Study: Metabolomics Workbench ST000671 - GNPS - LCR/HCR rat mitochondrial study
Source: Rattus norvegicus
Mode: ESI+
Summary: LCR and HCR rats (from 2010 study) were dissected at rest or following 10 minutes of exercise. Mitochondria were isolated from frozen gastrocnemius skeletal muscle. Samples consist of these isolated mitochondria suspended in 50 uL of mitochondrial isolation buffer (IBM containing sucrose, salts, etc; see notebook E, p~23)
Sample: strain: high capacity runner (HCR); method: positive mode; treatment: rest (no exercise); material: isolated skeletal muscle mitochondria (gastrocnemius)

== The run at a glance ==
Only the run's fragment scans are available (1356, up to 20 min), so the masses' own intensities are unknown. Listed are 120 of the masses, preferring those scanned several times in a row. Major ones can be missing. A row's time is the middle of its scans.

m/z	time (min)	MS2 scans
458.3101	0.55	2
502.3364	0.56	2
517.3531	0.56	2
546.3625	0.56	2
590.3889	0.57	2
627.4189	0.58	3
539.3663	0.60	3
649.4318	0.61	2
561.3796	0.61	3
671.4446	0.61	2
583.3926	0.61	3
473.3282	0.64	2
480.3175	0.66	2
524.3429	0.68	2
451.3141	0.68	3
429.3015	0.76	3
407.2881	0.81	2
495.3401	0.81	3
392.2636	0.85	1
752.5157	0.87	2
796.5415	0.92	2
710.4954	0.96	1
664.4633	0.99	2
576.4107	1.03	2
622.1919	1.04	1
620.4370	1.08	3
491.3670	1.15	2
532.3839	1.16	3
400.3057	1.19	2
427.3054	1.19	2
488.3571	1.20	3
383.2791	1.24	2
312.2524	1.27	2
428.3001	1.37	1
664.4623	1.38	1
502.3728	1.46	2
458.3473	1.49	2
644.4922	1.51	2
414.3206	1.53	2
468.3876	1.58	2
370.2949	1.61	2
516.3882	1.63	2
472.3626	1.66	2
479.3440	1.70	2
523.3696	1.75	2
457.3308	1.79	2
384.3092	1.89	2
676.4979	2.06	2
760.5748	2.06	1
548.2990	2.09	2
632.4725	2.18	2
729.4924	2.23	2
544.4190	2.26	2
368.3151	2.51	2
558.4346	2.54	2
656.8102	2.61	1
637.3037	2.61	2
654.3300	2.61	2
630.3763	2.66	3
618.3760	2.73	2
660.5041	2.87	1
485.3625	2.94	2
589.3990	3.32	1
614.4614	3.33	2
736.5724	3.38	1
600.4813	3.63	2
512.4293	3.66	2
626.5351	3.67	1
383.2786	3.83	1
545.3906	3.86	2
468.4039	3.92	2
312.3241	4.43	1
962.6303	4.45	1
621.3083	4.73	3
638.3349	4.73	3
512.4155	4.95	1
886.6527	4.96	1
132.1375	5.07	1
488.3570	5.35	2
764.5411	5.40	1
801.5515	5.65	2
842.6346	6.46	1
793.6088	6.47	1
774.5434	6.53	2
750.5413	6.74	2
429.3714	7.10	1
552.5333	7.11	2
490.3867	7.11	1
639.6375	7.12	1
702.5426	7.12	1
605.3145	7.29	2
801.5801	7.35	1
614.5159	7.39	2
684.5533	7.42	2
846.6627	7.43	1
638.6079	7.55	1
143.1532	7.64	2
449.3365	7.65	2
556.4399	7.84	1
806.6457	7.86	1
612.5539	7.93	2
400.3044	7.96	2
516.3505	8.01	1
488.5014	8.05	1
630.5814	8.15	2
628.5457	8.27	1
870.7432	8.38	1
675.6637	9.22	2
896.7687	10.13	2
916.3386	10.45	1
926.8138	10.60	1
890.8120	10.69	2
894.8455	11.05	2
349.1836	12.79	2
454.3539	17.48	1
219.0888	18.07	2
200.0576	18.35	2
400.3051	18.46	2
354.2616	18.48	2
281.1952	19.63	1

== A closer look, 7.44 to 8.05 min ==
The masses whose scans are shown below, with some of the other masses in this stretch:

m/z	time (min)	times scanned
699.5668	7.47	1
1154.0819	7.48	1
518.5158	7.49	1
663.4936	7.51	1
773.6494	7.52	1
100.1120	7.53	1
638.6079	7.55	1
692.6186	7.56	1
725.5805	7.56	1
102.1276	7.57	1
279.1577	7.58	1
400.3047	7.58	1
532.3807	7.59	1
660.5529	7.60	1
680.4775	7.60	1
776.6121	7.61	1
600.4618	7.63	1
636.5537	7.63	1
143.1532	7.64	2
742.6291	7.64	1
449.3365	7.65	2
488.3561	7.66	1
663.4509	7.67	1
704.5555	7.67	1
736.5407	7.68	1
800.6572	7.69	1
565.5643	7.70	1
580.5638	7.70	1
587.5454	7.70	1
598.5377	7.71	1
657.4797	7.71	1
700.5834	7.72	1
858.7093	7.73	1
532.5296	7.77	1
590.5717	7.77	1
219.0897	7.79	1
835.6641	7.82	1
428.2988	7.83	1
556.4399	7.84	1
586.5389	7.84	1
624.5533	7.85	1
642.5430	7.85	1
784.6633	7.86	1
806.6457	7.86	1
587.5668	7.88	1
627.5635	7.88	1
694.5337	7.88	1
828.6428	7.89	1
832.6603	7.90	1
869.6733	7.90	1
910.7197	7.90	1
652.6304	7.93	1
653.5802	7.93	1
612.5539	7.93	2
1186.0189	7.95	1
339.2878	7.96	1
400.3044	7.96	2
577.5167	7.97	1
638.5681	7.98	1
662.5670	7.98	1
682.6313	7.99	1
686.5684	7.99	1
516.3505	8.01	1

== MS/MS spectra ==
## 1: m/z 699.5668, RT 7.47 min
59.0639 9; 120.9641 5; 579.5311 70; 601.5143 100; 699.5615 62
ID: The ion is C43H75N2O5+. This ion alone may not settle the call.
Fragment ions:
  579.5311 C37H71O4+
  601.5143 C39H69O4+ loss of C4H6N2O
  699.5615 precursor

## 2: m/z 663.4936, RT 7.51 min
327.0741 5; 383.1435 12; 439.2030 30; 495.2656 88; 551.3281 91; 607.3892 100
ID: Ion formula probably C41H68NaO5+. This ion alone may not settle the call. Much of the strong signal is not assigned to this ion.

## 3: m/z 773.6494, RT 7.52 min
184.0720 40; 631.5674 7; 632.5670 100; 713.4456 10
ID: The ion is C44H90N2O6P+.

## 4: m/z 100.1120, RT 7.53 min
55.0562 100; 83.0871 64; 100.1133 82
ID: The ion is C6H14N+. This scan alone may not settle the call.

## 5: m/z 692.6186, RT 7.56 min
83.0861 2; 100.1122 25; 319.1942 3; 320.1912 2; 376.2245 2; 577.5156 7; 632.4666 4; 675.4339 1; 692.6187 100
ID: C43H82NO5+; most likely C43H81NO5 as [M+H]+. No structure assigned.
Fragment ions:
  83.0861 C6H11+
  100.1122 C6H14N+
  577.5156 C37H69O4+
  692.6187 precursor

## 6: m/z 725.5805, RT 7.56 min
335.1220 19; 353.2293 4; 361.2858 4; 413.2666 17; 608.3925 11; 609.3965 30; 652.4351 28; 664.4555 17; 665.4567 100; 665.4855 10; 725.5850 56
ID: The ion is C45H77N2O5+. This ion alone may not settle the call. Much of the strong signal is not assigned to this ion.

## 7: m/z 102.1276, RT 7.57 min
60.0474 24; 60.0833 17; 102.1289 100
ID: Ion formula probably C6H16N+.

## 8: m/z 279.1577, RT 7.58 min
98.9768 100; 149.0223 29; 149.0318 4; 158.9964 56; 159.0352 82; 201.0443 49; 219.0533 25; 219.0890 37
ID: Probably not a sample metabolite as such: calcium adduct ion, CaC10H27N2O4+.

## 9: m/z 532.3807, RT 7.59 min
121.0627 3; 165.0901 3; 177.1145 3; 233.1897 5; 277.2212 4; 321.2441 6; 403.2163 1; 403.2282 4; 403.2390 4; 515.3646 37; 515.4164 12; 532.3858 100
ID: The ion is C28H54NO8+. This scan alone may not settle the call.

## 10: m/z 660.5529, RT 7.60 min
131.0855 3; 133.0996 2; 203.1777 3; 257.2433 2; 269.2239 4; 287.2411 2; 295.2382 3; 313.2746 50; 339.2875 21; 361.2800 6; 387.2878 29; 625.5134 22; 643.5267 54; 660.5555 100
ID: C41H74NO5+; most likely C41H70O5 as [M+NH4]+. No structure assigned. Class: Glycerolipids.
Fragment ions:
  131.0855 C10H11+
  313.2746 C19H37O3+
  339.2875 C21H39O3+
  387.2878 C25H39O3+
  643.5267 C41H71O5+ loss of NH3
  660.5555 precursor

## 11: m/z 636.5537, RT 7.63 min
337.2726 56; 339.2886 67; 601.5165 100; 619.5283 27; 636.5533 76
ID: Fragments are those of a diacylglycerol. Mass fits DG 18:1_18:2, C39H70O5, as [M+NH4]+. Double-bond positions are not determined.
Fragment ions:
  337.2726 C21H37O3+
  339.2886 C21H39O3+
  601.5165 C39H69O4+ loss of H2O + NH3
  619.5283 C39H71O5+ loss of NH3
  636.5533 precursor

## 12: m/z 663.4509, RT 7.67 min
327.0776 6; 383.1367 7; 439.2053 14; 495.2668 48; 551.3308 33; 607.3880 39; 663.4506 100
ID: [M+H]+ of Tris(2,4-di-tert-butylphenyl)phosphate (C42H63O4P); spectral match. CC(C)(C)c1ccc(OP(=O)(Oc2ccc(C(C)(C)C)cc2C(C)(C)C)Oc2ccc(C(C)(C)C)cc2C(C)(C)C)c(C(C)(C)C)c1. Class: Organic acids and derivatives > Organic phosphoric acids and derivatives.
Fragment ions:
  495.2668 C30H40O4P+
  607.3880 C38H56O4P+ loss of C4H8
  663.4506 precursor

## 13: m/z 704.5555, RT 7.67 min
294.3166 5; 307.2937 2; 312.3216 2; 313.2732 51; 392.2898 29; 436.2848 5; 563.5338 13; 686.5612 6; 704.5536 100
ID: C39H79NO7P+; most likely C39H78NO7P as [M+H]+. No structure assigned. This scan alone may not settle the call.
Fragment ions:
  313.2732 C19H37O3+
  392.2898 C20H43NO4P+
  704.5536 precursor

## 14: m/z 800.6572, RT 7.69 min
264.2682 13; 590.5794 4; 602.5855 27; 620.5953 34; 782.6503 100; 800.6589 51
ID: C46H90NO9+; most likely C46H89NO9 as [M+H]+. No structure assigned. Class: Fatty Acyls.
Fragment ions:
  264.2682 C18H34N+
  602.5855 C40H76NO2+
  620.5953 C40H78NO3+
  782.6503 C46H88NO8+ loss of H2O
  800.6589 precursor

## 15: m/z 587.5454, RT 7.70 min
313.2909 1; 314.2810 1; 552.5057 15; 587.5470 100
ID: Ion formula probably C35H72NO5+. What was isolated is the M+1 isotope of that ion.

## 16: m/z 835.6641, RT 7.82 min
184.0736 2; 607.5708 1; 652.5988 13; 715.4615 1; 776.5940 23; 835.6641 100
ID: [M+Na]+ of SM 42:2;O2, C47H93N2O6P.
Fragment ions:
  776.5940 C44H84NNaO6P+ loss of C3H9N
  835.6641 precursor

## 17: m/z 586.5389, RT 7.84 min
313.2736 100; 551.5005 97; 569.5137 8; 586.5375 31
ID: DG 16:0_16:0, C35H68O5, [M+NH4]+; diacylglycerol by its class-specific fragments.
Fragment ions:
  313.2736 C19H37O3+
  551.5005 C35H67O4+ loss of H2O + NH3
  569.5137 C35H69O5+ loss of NH3
  586.5375 precursor

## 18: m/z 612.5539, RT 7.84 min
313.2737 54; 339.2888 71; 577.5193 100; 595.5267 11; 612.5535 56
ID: Fragments are those of a diacylglycerol. Mass fits DG 16:0_18:1, C37H70O5, as [M+NH4]+.
Fragment ions:
  313.2737 C19H37O3+
  339.2888 C21H39O3+
  577.5193 C37H69O4+ loss of H2O + NH3
  595.5267 C37H71O5+ loss of NH3
  612.5535 precursor

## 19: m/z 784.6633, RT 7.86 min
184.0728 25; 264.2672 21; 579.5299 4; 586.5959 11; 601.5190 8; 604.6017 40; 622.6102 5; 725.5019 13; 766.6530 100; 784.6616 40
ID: C46H90NO8+; most likely C46H89NO8 as [M+H]+. No structure assigned. Class: Sphingolipids.
Fragment ions:
  264.2672 C18H34N+
  604.6017 C40H78NO2+
  622.6102 C40H80NO3+
  766.6530 C46H88NO7+ loss of H2O
  784.6616 precursor

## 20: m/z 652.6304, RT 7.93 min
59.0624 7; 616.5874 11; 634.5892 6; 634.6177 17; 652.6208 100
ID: Reads as inorganic or metal-containing ion.

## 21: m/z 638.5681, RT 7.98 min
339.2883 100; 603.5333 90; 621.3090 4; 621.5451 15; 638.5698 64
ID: DG 18:1_18:1, C39H72O5, [M+NH4]+; diacylglycerol by its class-specific fragments.
Fragment ions:
  339.2883 C21H39O3+
  603.5333 C39H71O4+ loss of H2O + NH3
  621.5451 C39H73O5+ loss of NH3
  638.5698 precursor

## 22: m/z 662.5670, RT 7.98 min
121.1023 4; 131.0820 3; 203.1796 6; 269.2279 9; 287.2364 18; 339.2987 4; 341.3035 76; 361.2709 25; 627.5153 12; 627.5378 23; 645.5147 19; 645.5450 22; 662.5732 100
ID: Fragments are those of a diacylglycerol. Mass fits DG 18:0_20:4, C41H72O5, as [M+NH4]+.
Fragment ions:
  203.1796 C15H23+
  287.2364 C20H31O+
  341.3035 C21H41O3+
  361.2709 C23H37O3+
  645.5450 C41H73O5+ loss of NH3
  662.5732 precursor

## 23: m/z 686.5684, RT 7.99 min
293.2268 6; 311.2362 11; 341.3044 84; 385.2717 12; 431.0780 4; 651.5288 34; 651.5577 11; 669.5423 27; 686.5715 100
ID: Fragments are those of a diacylglycerol. Mass fits DG 18:0_22:6, C43H72O5, as [M+NH4]+.
Fragment ions:
  293.2268 C22H29+
  311.2362 C22H31O+
  341.3044 C21H41O3+
  385.2717 C25H37O3+
  651.5577 C43H73NO3+•
  669.5423 C43H73O5+ loss of NH3
  686.5715 precursor

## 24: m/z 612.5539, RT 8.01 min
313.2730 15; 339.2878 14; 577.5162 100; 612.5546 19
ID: C37H74NO5+; most likely C37H70O5 as [M+NH4]+. No structure assigned. Class: Glycerolipids.
Fragment ions:
  313.2730 C19H37O3+
  339.2878 C21H39O3+
  577.5162 C37H69O4+ loss of H2O + NH3
  612.5546 precursor

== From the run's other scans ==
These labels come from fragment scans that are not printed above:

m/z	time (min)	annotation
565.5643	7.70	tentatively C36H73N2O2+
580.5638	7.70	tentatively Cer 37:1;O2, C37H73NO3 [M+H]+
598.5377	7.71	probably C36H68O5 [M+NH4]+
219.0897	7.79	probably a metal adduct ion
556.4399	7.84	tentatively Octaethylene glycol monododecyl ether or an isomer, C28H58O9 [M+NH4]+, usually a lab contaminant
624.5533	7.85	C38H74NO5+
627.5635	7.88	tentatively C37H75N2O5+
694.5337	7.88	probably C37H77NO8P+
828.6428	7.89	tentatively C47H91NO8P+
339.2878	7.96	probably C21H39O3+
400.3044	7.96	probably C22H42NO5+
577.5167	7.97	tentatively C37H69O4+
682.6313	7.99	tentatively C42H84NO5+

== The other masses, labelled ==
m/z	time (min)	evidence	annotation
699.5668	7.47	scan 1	probably C43H75N2O5+
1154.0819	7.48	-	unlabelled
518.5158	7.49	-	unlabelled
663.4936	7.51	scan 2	tentatively C41H68NaO5+ (the spectrum may be mixed)
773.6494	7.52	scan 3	probably C44H90N2O6P+
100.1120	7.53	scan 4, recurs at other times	probably C6H14N+ (perhaps background, or a peak's tail)
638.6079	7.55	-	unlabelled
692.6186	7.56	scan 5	probably C43H81NO5 [M+H]+
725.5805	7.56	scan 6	probably C45H77N2O5+ (the spectrum may be mixed)
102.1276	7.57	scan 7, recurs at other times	tentatively C6H16N+ (perhaps background, or a peak's tail)
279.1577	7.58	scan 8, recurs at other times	probably a calcium adduct ion (perhaps background, or a peak's tail)
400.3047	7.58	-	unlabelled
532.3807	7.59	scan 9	probably C28H54NO8+
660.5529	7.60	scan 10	probably C41H70O5 [M+NH4]+
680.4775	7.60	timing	probably [M+NH4]+ of the molecule that gives 663.4509 (putatively Tris(2,4-di-tert-butylphenyl)phosphate), usually a lab contaminant
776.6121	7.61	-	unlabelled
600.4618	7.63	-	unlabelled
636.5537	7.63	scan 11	DG 18:1_18:2, C39H70O5 [M+NH4]+
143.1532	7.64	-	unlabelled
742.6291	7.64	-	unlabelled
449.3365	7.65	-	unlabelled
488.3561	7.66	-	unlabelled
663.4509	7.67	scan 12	putatively Tris(2,4-di-tert-butylphenyl)phosphate, C42H63O4P [M+H]+, usually a lab contaminant
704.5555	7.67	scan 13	probably C39H78NO7P [M+H]+
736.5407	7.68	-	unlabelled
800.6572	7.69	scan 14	probably C46H89NO9 [M+H]+
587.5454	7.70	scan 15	perhaps an isotope peak of C35H72NO5+
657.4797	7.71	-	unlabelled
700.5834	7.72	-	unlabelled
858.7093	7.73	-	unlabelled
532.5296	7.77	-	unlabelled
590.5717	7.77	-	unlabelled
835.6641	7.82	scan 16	SM 42:2;O2, C47H93N2O6P [M+Na]+
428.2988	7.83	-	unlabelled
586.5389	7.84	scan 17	DG 16:0_16:0, C35H68O5 [M+NH4]+
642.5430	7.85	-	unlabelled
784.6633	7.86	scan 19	probably C46H89NO8 [M+H]+
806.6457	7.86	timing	probably [M+Na]+ of the molecule that gives 784.6633 (C46H89NO8)
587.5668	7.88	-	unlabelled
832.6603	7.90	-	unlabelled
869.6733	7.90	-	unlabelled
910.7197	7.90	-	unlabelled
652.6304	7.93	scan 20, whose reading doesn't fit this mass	unlabelled
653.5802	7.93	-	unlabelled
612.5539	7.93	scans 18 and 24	DG 16:0_18:1, C37H70O5 [M+NH4]+
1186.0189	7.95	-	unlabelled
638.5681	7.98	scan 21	DG 18:1_18:1, C39H72O5 [M+NH4]+
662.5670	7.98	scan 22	DG 18:0_20:4, C41H72O5 [M+NH4]+
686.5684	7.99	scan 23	DG 18:0_22:6, C43H72O5 [M+NH4]+
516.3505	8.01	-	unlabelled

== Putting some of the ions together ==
- At 7.67 min, 2 masses probably come from one molecule, putatively Tris(2,4-di-tert-butylphenyl)phosphate (C42H63O4P), usually a lab contaminant: 663.4509 [M+H]+ and 680.4775 [M+NH4]+.
- At 7.86 min, 2 masses probably come from one molecule, C46H89NO8: 784.6633 [M+H]+ and 806.6457 [M+Na]+.